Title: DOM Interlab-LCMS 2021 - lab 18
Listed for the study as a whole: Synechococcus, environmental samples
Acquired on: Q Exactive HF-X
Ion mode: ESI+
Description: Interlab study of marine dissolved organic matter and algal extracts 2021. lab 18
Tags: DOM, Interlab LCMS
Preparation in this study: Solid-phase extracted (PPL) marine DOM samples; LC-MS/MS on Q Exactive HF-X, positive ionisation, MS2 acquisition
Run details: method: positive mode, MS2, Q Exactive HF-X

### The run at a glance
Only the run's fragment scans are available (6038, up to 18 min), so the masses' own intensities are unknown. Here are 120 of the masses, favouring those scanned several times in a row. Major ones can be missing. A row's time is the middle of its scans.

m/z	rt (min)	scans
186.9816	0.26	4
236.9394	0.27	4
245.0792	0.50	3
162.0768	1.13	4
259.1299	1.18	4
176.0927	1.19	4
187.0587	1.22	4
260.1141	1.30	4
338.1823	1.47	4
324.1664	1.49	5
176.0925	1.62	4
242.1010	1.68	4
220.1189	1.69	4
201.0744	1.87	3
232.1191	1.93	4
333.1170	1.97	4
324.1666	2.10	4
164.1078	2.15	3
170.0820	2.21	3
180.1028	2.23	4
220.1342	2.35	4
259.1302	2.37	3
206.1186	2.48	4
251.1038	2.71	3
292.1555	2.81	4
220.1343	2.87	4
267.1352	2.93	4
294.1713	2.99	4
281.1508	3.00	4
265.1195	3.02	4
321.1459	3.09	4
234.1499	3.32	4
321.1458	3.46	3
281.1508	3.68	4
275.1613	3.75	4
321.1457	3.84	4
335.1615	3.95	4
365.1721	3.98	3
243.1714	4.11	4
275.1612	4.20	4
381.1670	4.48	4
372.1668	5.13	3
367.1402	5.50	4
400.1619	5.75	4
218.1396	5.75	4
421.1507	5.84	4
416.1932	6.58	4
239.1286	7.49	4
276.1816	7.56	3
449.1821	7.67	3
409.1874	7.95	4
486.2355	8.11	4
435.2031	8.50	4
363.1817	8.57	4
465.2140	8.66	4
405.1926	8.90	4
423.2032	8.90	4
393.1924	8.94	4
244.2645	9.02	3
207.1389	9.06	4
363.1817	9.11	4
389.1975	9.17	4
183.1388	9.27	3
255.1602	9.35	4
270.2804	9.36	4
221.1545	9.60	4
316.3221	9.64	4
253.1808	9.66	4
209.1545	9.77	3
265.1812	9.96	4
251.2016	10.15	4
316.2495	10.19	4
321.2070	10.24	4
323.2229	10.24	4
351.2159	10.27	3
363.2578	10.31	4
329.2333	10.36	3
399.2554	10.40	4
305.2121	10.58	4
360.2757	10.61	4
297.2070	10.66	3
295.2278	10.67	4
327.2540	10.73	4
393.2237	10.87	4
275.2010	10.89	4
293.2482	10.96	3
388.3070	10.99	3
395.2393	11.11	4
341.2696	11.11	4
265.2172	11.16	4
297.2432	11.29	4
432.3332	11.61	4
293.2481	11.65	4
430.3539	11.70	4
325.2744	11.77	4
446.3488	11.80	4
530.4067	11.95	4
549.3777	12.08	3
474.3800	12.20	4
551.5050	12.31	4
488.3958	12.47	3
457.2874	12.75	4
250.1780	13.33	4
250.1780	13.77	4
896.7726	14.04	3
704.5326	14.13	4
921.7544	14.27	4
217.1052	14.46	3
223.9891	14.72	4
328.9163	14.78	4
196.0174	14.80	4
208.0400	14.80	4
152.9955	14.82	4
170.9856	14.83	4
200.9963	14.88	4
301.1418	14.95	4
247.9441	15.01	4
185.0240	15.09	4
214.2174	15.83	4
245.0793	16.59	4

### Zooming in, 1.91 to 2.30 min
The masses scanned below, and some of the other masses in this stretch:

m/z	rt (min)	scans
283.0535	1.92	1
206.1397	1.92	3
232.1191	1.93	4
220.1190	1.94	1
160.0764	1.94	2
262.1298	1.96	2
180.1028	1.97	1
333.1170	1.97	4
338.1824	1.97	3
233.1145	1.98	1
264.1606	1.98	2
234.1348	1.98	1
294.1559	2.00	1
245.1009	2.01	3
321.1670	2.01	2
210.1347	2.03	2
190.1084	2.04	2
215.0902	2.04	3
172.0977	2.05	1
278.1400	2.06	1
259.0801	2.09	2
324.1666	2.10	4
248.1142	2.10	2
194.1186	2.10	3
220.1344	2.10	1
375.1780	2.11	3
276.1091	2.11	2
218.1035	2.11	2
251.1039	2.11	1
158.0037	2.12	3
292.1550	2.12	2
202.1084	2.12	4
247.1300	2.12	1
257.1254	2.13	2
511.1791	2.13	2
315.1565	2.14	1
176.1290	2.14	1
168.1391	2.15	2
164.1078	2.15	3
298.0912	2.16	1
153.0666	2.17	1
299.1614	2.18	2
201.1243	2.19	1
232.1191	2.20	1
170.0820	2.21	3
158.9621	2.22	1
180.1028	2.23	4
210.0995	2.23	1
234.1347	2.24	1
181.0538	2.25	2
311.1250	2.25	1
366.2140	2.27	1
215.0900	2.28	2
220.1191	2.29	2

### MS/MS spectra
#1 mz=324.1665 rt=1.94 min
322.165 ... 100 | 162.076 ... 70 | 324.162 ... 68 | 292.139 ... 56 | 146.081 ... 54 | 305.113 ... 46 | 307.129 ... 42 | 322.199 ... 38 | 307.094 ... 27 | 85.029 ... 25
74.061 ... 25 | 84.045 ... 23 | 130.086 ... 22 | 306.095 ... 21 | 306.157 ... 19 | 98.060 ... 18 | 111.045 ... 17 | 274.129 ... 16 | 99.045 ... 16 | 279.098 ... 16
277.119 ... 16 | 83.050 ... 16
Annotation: C13H26NO8+; most likely C13H25NO8 as [M+H]+. No structure assigned. (p = 0.94). Class: Organooxygen compounds.
Assigned peaks: 74.061 = C3H8NO+; 83.050 = C5H7O+; 84.045 = C4H6NO+; 85.029 = C4H5O2+; 98.060 = C5H8NO+; 99.045 = C5H7O2+; 111.045 = C6H7O2+; 130.086 = C6H12NO2+ (loss of C7H14O6); 146.081 = C6H12NO3+ (loss of C7H14O5); 162.076 = C6H12NO4+ (loss of C7H14O4); 274.129 = C12H20NO6+; 292.139 = C12H22NO7+ (loss of CH4O); 306.157 = C13H24NO7+ (loss of H2O); 324.162 = C13H26NO8+ (precursor)

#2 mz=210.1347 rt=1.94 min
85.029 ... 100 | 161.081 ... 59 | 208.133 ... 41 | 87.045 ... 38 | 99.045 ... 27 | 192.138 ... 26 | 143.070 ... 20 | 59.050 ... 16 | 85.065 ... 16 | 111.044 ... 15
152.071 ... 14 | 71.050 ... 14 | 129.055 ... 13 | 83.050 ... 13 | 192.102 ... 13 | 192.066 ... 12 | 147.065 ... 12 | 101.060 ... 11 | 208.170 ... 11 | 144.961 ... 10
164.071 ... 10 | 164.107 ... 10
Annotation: C8H20NO5+; most likely C8H16O5 as [M+NH4]+. No structure assigned. (p = 0.97). Class: Organooxygen compounds.
Assigned peaks: 59.050 = C3H7O+ (loss of C5H13NO4); 71.050 = C4H7O+; 83.050 = C5H7O+; 85.029 = C4H5O2+; 85.065 = C5H9O+; 87.045 = C4H7O2+; 99.045 = C5H7O2+; 101.060 = C5H9O2+; 111.044 = C6H7O2+; 129.055 = C6H9O3+; 143.070 = C7H11O3+; 147.065 = C6H11O4+; 161.081 = C7H13O4+

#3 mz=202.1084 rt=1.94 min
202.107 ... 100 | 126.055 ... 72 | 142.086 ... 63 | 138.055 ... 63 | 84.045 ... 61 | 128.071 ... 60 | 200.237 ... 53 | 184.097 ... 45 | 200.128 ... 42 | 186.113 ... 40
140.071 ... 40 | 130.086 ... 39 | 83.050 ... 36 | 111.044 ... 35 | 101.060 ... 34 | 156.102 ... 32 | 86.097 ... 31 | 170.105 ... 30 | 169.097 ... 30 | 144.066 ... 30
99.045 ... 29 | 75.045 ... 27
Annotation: The ion is C9H16NO4+. (p = 1.00).
Assigned peaks: 75.045 = C3H7O2+ (loss of C6H9NO2); 83.050 = C5H7O+ (loss of C4H9NO3); 84.045 = C4H6NO+ (loss of C5H10O3); 86.097 = C5H12N+ (loss of C4H4O4); 99.045 = C5H7O2+ (loss of C4H9NO2); 101.060 = C5H9O2+ (loss of C4H7NO2); 111.044 = C6H7O2+ (loss of C3H9NO2); 126.055 = C6H8NO2+ (loss of C3H8O2); 128.071 = C6H10NO2+ (loss of C3H6O2); 130.086 = C6H12NO2+ (loss of C3H4O2); 138.055 = C7H8NO2+; 140.071 = C7H10NO2+ (loss of C2H6O2); 142.086 = C7H12NO2+ (loss of C2H4O2); 144.066 = C6H10NO3+ (loss of C3H6O); 156.102 = C8H14NO2+ (loss of CH2O2); 184.097 = C9H14NO3+ (loss of H2O); 202.107 = C9H16NO4+ (precursor)

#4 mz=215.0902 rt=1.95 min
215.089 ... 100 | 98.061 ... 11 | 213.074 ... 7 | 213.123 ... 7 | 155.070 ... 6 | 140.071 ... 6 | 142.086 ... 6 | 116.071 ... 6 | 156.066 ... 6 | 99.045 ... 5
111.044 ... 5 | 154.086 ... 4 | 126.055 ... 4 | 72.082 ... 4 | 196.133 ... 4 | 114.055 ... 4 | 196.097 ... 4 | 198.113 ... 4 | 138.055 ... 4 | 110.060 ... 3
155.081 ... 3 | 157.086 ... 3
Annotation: Appears at about the same time as scan 2, and together they fit one molecule, C8H16O5, as [M+NH4]+ there and [M+Na]+ here. Going by this scan only: Low-mass fragments fit 99.045 C5H7O2+, 98.061 C5H8NO+, 72.082 C4H10N+. No confident formula. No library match.

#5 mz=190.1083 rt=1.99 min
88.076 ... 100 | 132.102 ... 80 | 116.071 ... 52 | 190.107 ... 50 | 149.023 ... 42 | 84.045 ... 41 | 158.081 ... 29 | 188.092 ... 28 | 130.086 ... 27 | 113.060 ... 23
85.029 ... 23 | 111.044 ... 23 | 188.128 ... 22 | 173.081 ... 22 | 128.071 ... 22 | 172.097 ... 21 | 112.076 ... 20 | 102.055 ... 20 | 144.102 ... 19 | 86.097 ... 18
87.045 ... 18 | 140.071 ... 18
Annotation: The ion is C8H16NO4+. (p = 0.99).
Assigned peaks: 84.045 = C4H6NO+ (loss of C4H10O3); 85.029 = C4H5O2+ (loss of C4H11NO2); 86.097 = C5H12N+ (loss of C3H4O4); 87.045 = C4H7O2+ (loss of C4H9NO2); 88.076 = C4H10NO+ (loss of C4H6O3); 102.055 = C4H8NO2+ (loss of C4H8O2); 111.044 = C6H7O2+; 112.076 = C6H10NO+ (loss of C2H6O3); 113.060 = C6H9O2+ (loss of C2H7NO2); 116.071 = C5H10NO2+ (loss of C3H6O2); 128.071 = C6H10NO2+ (loss of C2H6O2); 130.086 = C6H12NO2+ (loss of C2H4O2); 132.102 = C6H14NO2+ (loss of C2H2O2); 140.071 = C7H10NO2+; 144.102 = C7H14NO2+ (loss of CH2O2); 158.081 = C7H12NO3+ (loss of CH4O); 172.097 = C8H14NO3+ (loss of H2O); 173.081 = C8H13O4+ (loss of NH3); 190.107 = C8H16NO4+ (precursor)

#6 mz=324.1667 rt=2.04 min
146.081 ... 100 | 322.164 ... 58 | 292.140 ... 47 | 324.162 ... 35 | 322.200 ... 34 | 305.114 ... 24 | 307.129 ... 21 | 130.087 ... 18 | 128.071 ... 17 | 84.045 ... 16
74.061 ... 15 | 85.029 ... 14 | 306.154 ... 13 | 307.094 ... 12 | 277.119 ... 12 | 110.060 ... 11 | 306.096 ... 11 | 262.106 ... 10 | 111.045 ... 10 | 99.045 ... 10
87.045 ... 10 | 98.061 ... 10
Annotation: C13H26NO8+; most likely C13H25NO8 as [M+H]+. No structure assigned. (p = 0.96). Class: Organooxygen compounds.
Assigned peaks: 74.061 = C3H8NO+; 84.045 = C4H6NO+; 85.029 = C4H5O2+; 87.045 = C4H7O2+; 98.061 = C5H8NO+; 99.045 = C5H7O2+; 110.060 = C6H8NO+; 111.045 = C6H7O2+; 128.071 = C6H10NO2+ (loss of C7H16O6); 130.087 = C6H12NO2+ (loss of C7H14O6); 146.081 = C6H12NO3+ (loss of C7H14O5); 292.140 = C12H22NO7+ (loss of CH4O); 306.154 = C13H24NO7+ (loss of H2O); 324.162 = C13H26NO8+ (precursor)

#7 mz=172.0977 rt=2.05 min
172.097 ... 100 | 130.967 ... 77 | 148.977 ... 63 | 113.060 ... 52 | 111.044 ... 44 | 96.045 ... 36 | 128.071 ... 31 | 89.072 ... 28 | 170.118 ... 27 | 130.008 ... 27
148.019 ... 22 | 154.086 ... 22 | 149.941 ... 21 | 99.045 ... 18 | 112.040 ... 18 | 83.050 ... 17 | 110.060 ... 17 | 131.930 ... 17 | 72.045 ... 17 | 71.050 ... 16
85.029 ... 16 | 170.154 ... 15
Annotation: Ion formula probably C8H14NO3+. (p = 0.82).
Assigned peaks: 71.050 = C4H7O+ (loss of C4H7NO2); 72.045 = C3H6NO+ (loss of C5H8O2); 83.050 = C5H7O+ (loss of C3H7NO2); 85.029 = C4H5O2+ (loss of C4H9NO); 96.045 = C5H6NO+ (loss of C3H8O2); 99.045 = C5H7O2+ (loss of C3H7NO); 110.060 = C6H8NO+ (loss of C2H6O2); 111.044 = C6H7O2+ (loss of C2H7NO); 112.040 = C5H6NO2+ (loss of C3H8O); 113.060 = C6H9O2+ (loss of C2H5NO); 128.071 = C6H10NO2+ (loss of C2H4O); 154.086 = C8H12NO2+ (loss of H2O); 172.097 = C8H14NO3+ (precursor)

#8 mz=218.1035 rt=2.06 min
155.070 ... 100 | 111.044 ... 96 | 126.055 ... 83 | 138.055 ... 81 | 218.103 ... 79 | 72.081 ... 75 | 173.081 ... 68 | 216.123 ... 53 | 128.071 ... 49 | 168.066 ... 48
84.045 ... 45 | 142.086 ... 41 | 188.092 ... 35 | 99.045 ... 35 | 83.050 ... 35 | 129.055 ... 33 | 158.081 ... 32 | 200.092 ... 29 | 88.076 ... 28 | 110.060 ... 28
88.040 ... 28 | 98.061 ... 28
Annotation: The ion is C9H16NO5+. (p = 0.99).
Assigned peaks: 72.081 = C4H10N+ (loss of C5H6O5); 83.050 = C5H7O+ (loss of C4H9NO4); 84.045 = C4H6NO+ (loss of C5H10O4); 88.040 = C3H6NO2+ (loss of C6H10O3); 88.076 = C4H10NO+ (loss of C5H6O4); 98.061 = C5H8NO+ (loss of C4H8O4); 99.045 = C5H7O2+ (loss of C4H9NO3); 110.060 = C6H8NO+ (loss of C3H8O4); 111.044 = C6H7O2+ (loss of C3H9NO3); 126.055 = C6H8NO2+ (loss of C3H8O3); 128.071 = C6H10NO2+ (loss of C3H6O3); 129.055 = C6H9O3+ (loss of C3H7NO2); 138.055 = C7H8NO2+; 142.086 = C7H12NO2+ (loss of C2H4O3); 155.070 = C8H11O3+ (loss of CH5NO2); 158.081 = C7H12NO3+ (loss of C2H4O2); 168.066 = C8H10NO3+; 173.081 = C8H13O4+ (loss of CH3NO); 188.092 = C8H14NO4+ (loss of CH2O); 200.092 = C9H14NO4+ (loss of H2O); 218.103 = C9H16NO5+ (precursor)

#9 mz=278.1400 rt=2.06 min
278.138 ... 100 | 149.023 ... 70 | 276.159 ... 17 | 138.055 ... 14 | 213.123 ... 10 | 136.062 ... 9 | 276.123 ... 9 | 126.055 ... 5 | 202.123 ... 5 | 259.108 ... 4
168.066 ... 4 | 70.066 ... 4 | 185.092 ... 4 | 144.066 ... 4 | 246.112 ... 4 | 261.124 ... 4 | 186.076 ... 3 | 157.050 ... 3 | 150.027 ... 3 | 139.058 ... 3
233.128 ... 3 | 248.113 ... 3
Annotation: Candidate ion formulas, none certain: C15H20NO4+ 0.79. Assuming C15H20NO4+: assigned product ions: 246.112 C14H16NO3+, 202.123 C13H16NO+, 186.076 C8H12NO4+, 168.066 C8H10NO3+, 157.050 C7H9O4+, 149.023 C8H5O3+, 144.066 C6H10NO3+, 138.055 C7H8NO2+, 126.055 C6H8NO2+, 70.066 C4H8N+. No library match.

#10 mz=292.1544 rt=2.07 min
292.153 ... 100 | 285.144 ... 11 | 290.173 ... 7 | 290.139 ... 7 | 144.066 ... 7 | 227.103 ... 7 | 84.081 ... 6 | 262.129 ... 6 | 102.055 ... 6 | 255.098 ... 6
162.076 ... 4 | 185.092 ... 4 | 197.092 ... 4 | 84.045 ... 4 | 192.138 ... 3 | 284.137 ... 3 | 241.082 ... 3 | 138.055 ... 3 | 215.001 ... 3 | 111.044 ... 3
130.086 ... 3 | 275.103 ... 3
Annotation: Ion formula probably C16H22NO4+. A better scan would help confirm this.

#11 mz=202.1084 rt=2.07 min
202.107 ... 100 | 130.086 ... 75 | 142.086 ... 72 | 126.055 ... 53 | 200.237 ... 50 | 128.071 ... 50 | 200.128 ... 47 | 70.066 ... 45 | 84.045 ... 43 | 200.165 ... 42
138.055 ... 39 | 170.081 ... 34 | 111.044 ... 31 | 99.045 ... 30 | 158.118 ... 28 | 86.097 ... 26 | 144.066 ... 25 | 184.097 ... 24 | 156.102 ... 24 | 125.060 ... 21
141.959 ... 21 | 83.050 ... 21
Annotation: The ion is C9H16NO4+. (p = 1.00).
Assigned peaks: 70.066 = C4H8N+ (loss of C5H8O4); 83.050 = C5H7O+ (loss of C4H9NO3); 84.045 = C4H6NO+ (loss of C5H10O3); 86.097 = C5H12N+ (loss of C4H4O4); 99.045 = C5H7O2+ (loss of C4H9NO2); 111.044 = C6H7O2+ (loss of C3H9NO2); 125.060 = C7H9O2+ (loss of C2H7NO2); 126.055 = C6H8NO2+ (loss of C3H8O2); 128.071 = C6H10NO2+ (loss of C3H6O2); 130.086 = C6H12NO2+ (loss of C3H4O2); 138.055 = C7H8NO2+; 142.086 = C7H12NO2+ (loss of C2H4O2); 144.066 = C6H10NO3+ (loss of C3H6O); 156.102 = C8H14NO2+ (loss of CH2O2); 158.118 = C8H16NO2+ (loss of CO2); 170.081 = C8H12NO3+ (loss of CH4O); 184.097 = C9H14NO3+ (loss of H2O); 202.107 = C9H16NO4+ (precursor)

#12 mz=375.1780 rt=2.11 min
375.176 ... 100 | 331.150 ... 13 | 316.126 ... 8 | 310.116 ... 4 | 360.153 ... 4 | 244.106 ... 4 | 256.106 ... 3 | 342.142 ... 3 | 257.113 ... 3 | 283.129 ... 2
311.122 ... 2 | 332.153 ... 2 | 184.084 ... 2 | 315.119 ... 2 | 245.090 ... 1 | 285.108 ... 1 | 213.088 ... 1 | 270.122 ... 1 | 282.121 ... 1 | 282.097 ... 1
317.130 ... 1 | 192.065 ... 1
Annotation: C16H27N2O8+; most likely C16H26N2O8 as [M+H]+. No structure assigned. (p = 0.90).
Assigned peaks: 184.084 = C8H12N2O3+•; 192.065 = C10H10NO3+; 213.088 = C9H13N2O4+ (loss of C7H14O4); 244.106 = C10H16N2O5+•; 245.090 = C10H15NO6+•; 256.106 = C11H16N2O5+•; 257.113 = C11H17N2O5+ (loss of C5H10O3); 282.097 = C13H16NO6+; 283.129 = C13H19N2O5+ (loss of C3H8O3); 285.108 = C12H17N2O6+ (loss of C4H10O2); 310.116 = C14H18N2O6+•; 311.122 = C14H19N2O6+; 315.119 = C13H19N2O7+ (loss of C3H8O); 316.126 = C13H20N2O7+•; 331.150 = C14H23N2O7+ (loss of C2H4O); 342.142 = C15H22N2O7+•; 360.153 = C15H24N2O8+•; 375.176 = C16H27N2O8+ (precursor)

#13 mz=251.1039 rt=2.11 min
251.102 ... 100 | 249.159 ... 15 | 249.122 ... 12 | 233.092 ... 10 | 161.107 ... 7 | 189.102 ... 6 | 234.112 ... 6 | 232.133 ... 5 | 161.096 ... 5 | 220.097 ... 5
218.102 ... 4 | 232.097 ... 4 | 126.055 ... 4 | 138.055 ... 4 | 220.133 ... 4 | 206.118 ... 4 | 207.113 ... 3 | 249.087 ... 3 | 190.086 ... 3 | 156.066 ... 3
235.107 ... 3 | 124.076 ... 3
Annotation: Ion formula probably C12H15N2O4+. This spectrum alone may not be enough to confirm it. (p = 0.67).
Assigned peaks: 124.076 = C7H10NO+ (loss of C5H5NO3); 126.055 = C6H8NO2+ (loss of C6H7NO2); 138.055 = C7H8NO2+ (loss of C5H7NO2); 156.066 = C7H10NO3+ (loss of C5H5NO); 161.096 = C11H13O+ (loss of CH2N2O3); 161.107 = C10H13N2+ (loss of C2H2O4); 189.102 = C11H13N2O+ (loss of CH2O3); 190.086 = C11H12NO2+ (loss of CH3NO2); 207.113 = C11H15N2O2+ (loss of CO2); 233.092 = C12H13N2O3+ (loss of H2O); 251.102 = C12H15N2O4+ (precursor)

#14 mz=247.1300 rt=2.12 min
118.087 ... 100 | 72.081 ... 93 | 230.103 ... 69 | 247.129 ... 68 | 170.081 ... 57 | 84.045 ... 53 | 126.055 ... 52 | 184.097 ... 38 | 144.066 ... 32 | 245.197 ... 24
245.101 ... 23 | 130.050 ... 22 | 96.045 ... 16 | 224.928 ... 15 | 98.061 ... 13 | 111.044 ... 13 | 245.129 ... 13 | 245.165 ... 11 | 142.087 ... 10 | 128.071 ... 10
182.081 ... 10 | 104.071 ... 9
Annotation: C10H19N2O5+; most likely C10H18N2O5 as [M+H]+. No structure assigned. (p = 0.97).
Assigned peaks: 72.081 = C4H10N+ (loss of C6H9NO5); 84.045 = C4H6NO+ (loss of C6H13NO4); 96.045 = C5H6NO+ (loss of C5H13NO4); 98.061 = C5H8NO+ (loss of C5H11NO4); 104.071 = C4H10NO2+ (loss of C6H9NO3); 111.044 = C6H7O2+ (loss of C4H12N2O3); 118.087 = C5H12NO2+ (loss of C5H7NO3); 126.055 = C6H8NO2+ (loss of C4H11NO3); 128.071 = C6H10NO2+ (loss of C4H9NO3); 130.050 = C5H8NO3+ (loss of C5H11NO2); 142.087 = C7H12NO2+ (loss of C3H7NO3); 144.066 = C6H10NO3+ (loss of C4H9NO2); 170.081 = C8H12NO3+ (loss of C2H7NO2); 182.081 = C9H12NO3+; 184.097 = C9H14NO3+ (loss of CH5NO2); 230.103 = C10H16NO5+ (loss of NH3); 247.129 = C10H19N2O5+ (precursor)
Ranked candidates for C10H18N2O5 [M+H]+: gamma-glutamylvaline, CC(C)C(NC(=O)CCC(N)C(=O)O)C(=O)O 0.20; 2-amino-5-[[(1S)-1-carboxybutyl]amino]-5-oxopentanoic acid, CCCC(NC(=O)CCC(N)C(=O)O)C(=O)O 0.08; something else 0.72

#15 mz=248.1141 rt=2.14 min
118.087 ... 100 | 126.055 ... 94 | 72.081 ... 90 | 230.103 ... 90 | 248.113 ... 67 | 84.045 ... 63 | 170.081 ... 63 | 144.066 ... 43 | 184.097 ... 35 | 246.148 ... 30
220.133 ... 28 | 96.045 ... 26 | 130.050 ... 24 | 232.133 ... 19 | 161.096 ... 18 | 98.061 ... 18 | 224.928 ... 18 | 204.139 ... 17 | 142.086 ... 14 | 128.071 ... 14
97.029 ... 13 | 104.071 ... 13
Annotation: Ion formula probably C10H18NO6+. (p = 0.72).
Assigned peaks: 72.081 = C4H10N+ (loss of C6H8O6); 84.045 = C4H6NO+ (loss of C6H12O5); 96.045 = C5H6NO+ (loss of C5H12O5); 97.029 = C5H5O2+ (loss of C5H13NO4); 98.061 = C5H8NO+ (loss of C5H10O5); 104.071 = C4H10NO2+ (loss of C6H8O4); 118.087 = C5H12NO2+ (loss of C5H6O4); 126.055 = C6H8NO2+ (loss of C4H10O4); 128.071 = C6H10NO2+ (loss of C4H8O4); 130.050 = C5H8NO3+ (loss of C5H10O3); 142.086 = C7H12NO2+ (loss of C3H6O4); 144.066 = C6H10NO3+ (loss of C4H8O3); 170.081 = C8H12NO3+ (loss of C2H6O3); 184.097 = C9H14NO3+ (loss of CH2O2 + H2O); 230.103 = C10H16NO5+ (loss of H2O); 248.113 = C10H18NO6+ (precursor)

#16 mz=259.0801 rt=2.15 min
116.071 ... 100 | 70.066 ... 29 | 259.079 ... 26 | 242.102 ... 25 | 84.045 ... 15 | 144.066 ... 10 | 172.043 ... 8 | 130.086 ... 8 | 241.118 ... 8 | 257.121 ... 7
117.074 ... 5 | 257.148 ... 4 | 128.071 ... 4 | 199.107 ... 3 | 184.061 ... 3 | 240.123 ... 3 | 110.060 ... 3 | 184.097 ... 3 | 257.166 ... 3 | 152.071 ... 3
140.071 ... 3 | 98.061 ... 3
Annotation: Low-mass fragments fit 116.071 C5H10NO2+, 84.045 C4H6NO+, 70.066 C4H8N+. Possible markers: 84.045 (glutamate or glutamine fragment), 70.066 (proline immonium). No confident formula. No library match.

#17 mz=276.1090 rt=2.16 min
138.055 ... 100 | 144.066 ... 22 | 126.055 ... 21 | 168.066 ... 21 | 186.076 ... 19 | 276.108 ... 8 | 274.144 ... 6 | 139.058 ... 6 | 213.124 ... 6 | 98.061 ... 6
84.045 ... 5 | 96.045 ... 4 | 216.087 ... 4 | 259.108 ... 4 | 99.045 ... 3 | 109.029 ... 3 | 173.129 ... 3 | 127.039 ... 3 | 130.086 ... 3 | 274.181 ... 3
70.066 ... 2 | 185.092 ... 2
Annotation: Tentatively N-Acetylmuramic Acid, CC(=O)NC1C(O)OC(CO)C(O)C1OC(C)C(=O)O (C11H19NO8, [M+H-H2O]+). (p = 0.60). Class: Organooxygen compounds.
Assigned peaks: 84.045 = C4H6NO+ (loss of C7H12O6); 96.045 = C5H6NO+ (loss of C6H12O6); 98.061 = C5H8NO+ (loss of C6H10O6); 126.055 = C6H8NO2+ (loss of C5H10O5); 138.055 = C7H8NO2+ (loss of C4H10O5); 144.066 = C6H10NO3+ (loss of C5H8O4); 168.066 = C8H10NO3+ (loss of C3H8O4); 186.076 = C8H12NO4+ (loss of C3H6O3); 276.108 = C11H18NO7+ (precursor)
Ranked candidates: N-Acetylmuramic Acid, CC(=O)NC1C(O)OC(CO)C(O)C1OC(C)C(=O)O as [M+H-H2O]+ 0.60; CC(O)=NC1C2OCC(O2)C(O)C1OC(C)C(=O)O as [M+H]+ 0.13; something else 0.27

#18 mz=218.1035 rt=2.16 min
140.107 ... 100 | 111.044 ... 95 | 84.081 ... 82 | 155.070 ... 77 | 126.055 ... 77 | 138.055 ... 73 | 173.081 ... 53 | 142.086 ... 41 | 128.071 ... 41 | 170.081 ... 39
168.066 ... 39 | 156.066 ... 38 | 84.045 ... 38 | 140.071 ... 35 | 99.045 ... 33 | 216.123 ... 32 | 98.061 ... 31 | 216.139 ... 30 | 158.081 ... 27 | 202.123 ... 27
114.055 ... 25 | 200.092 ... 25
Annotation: The ion is C9H16NO5+. (p = 0.99).
Assigned peaks: 84.045 = C4H6NO+ (loss of C5H10O4); 84.081 = C5H10N+ (loss of C4H6O5); 98.061 = C5H8NO+ (loss of C4H8O4); 99.045 = C5H7O2+ (loss of C4H9NO3); 111.044 = C6H7O2+ (loss of C3H9NO3); 114.055 = C5H8NO2+ (loss of C4H8O3); 126.055 = C6H8NO2+ (loss of C3H8O3); 128.071 = C6H10NO2+ (loss of C3H6O3); 138.055 = C7H8NO2+; 140.071 = C7H10NO2+ (loss of C2H6O3); 140.107 = C8H14NO+ (loss of CH2O4); 142.086 = C7H12NO2+ (loss of C2H4O3); 155.070 = C8H11O3+ (loss of CH5NO2); 156.066 = C7H10NO3+ (loss of C2H6O2); 158.081 = C7H12NO3+ (loss of C2H4O2); 168.066 = C8H10NO3+; 170.081 = C8H12NO3+ (loss of CH4O2); 173.081 = C8H13O4+ (loss of CH3NO); 200.092 = C9H14NO4+ (loss of H2O)

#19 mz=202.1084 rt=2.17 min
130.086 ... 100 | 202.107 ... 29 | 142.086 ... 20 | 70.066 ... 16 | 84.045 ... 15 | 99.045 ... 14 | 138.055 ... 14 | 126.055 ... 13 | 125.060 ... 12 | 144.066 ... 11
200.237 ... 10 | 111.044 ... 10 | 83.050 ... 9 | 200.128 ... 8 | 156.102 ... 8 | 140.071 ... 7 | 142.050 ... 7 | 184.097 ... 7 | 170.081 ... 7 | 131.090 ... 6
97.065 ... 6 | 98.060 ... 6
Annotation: The ion is C9H16NO4+. (p = 1.00).
Assigned peaks: 70.066 = C4H8N+ (loss of C5H8O4); 83.050 = C5H7O+ (loss of C4H9NO3); 84.045 = C4H6NO+ (loss of C5H10O3); 97.065 = C6H9O+ (loss of C3H7NO3); 98.060 = C5H8NO+ (loss of C4H8O3); 99.045 = C5H7O2+ (loss of C4H9NO2); 111.044 = C6H7O2+ (loss of C3H9NO2); 125.060 = C7H9O2+ (loss of C2H7NO2); 126.055 = C6H8NO2+ (loss of C3H8O2); 130.086 = C6H12NO2+ (loss of C3H4O2); 138.055 = C7H8NO2+; 140.071 = C7H10NO2+ (loss of C2H6O2); 142.050 = C6H8NO3+ (loss of C3H8O); 142.086 = C7H12NO2+ (loss of C2H4O2); 144.066 = C6H10NO3+ (loss of C3H6O); 156.102 = C8H14NO2+ (loss of CH2O2); 170.081 = C8H12NO3+ (loss of CH4O); 184.097 = C9H14NO3+ (loss of H2O); 202.107 = C9H16NO4+ (precursor)

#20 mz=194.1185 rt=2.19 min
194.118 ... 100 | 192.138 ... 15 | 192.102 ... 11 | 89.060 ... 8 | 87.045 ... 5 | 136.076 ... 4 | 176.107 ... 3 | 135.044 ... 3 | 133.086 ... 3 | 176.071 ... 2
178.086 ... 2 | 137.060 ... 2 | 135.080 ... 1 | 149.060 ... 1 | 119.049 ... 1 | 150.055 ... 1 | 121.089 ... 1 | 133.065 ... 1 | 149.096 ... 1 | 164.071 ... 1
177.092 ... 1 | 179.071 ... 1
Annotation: C11H16NO2+; most likely C11H15NO2 as [M+H]+. No structure assigned.

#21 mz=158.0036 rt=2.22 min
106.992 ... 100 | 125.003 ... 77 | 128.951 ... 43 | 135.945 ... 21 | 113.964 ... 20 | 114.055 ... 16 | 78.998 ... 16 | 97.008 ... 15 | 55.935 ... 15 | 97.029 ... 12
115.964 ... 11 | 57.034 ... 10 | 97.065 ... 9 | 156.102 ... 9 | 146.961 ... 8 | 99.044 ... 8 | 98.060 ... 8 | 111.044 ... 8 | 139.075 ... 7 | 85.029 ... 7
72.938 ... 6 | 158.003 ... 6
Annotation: Low-mass fragments fit 97.029 C5H5O2+, 85.029 C4H5O2+. No confident formula. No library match.

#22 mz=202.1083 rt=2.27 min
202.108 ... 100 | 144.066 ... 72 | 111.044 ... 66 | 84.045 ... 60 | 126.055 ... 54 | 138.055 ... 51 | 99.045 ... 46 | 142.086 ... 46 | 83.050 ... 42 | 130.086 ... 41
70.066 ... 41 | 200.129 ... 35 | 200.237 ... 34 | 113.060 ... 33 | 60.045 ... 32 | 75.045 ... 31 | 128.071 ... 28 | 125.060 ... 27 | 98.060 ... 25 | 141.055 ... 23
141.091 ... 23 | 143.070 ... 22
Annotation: The ion is C9H16NO4+. (p = 1.00).
Assigned peaks: 60.045 = C2H6NO+ (loss of C7H10O3); 70.066 = C4H8N+ (loss of C5H8O4); 75.045 = C3H7O2+ (loss of C6H9NO2); 83.050 = C5H7O+ (loss of C4H9NO3); 84.045 = C4H6NO+ (loss of C5H10O3); 98.060 = C5H8NO+ (loss of C4H8O3); 99.045 = C5H7O2+ (loss of C4H9NO2); 111.044 = C6H7O2+ (loss of C3H9NO2); 113.060 = C6H9O2+ (loss of C3H7NO2); 125.060 = C7H9O2+ (loss of C2H7NO2); 126.055 = C6H8NO2+ (loss of C3H8O2); 128.071 = C6H10NO2+ (loss of C3H6O2); 130.086 = C6H12NO2+ (loss of C3H4O2); 138.055 = C7H8NO2+; 141.055 = C7H9O3+ (loss of C2H7NO); 141.091 = C8H13O2+ (loss of CH3NO2); 142.086 = C7H12NO2+ (loss of C2H4O2); 143.070 = C7H11O3+ (loss of C2H5NO); 144.066 = C6H10NO3+ (loss of C3H6O); 202.108 = C9H16NO4+ (precursor)

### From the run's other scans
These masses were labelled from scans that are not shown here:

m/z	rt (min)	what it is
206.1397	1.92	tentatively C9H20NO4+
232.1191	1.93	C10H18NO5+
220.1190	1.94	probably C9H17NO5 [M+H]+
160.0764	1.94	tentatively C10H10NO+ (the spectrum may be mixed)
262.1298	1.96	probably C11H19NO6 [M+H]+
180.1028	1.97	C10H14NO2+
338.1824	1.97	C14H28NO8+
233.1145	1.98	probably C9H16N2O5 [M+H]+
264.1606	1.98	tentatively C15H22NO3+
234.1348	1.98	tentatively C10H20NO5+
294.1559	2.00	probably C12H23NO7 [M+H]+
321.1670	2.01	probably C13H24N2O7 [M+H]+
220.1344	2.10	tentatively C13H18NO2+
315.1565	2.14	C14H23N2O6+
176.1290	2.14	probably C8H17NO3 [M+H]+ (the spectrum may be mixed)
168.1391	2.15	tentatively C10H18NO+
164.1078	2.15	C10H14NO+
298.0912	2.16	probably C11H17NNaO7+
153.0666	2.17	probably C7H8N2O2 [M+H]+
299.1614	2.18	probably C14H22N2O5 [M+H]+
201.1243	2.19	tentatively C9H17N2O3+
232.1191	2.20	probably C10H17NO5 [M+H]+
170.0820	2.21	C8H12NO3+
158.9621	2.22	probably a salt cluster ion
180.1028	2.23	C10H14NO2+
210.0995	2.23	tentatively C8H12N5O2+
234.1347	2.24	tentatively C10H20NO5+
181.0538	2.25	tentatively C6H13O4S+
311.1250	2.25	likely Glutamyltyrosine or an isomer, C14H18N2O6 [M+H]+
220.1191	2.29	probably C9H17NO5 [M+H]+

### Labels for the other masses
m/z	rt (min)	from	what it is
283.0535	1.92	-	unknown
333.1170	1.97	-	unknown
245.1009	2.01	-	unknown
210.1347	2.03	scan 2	probably C8H16O5 [M+NH4]+
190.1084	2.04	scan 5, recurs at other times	C8H16NO4+ (perhaps background, or a peak's tail)
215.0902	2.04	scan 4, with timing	probably [M+Na]+ of the molecule that gives 210.1347 (C8H16O5)
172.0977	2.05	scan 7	tentatively C8H14NO3+
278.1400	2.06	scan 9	unknown
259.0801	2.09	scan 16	unknown
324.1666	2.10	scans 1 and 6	probably C13H25NO8 [M+H]+
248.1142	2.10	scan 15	tentatively C10H18NO6+
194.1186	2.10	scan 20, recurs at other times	probably C11H15NO2 [M+H]+ (perhaps background, or a peak's tail)
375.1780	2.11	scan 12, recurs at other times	probably C16H26N2O8 [M+H]+ (perhaps background, or a peak's tail)
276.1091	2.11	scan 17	tentatively N-Acetylmuramic Acid, C11H19NO8 [M+H-H2O]+
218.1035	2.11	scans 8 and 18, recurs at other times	C9H16NO5+ (perhaps background, or a peak's tail)
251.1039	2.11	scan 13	tentatively C12H15N2O4+
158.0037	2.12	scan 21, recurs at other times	unknown (perhaps background, or a peak's tail)
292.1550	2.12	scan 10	tentatively C16H22NO4+
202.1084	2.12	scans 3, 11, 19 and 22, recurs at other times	C9H16NO4+ (perhaps background, or a peak's tail)
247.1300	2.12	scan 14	probably C10H18N2O5 [M+H]+
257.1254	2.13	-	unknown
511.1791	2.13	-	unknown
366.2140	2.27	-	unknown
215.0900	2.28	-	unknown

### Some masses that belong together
- At 2.03 min, 2 masses probably come from one molecule, C8H16O5: 210.1347 [M+NH4]+ and 215.0902 [M+Na]+.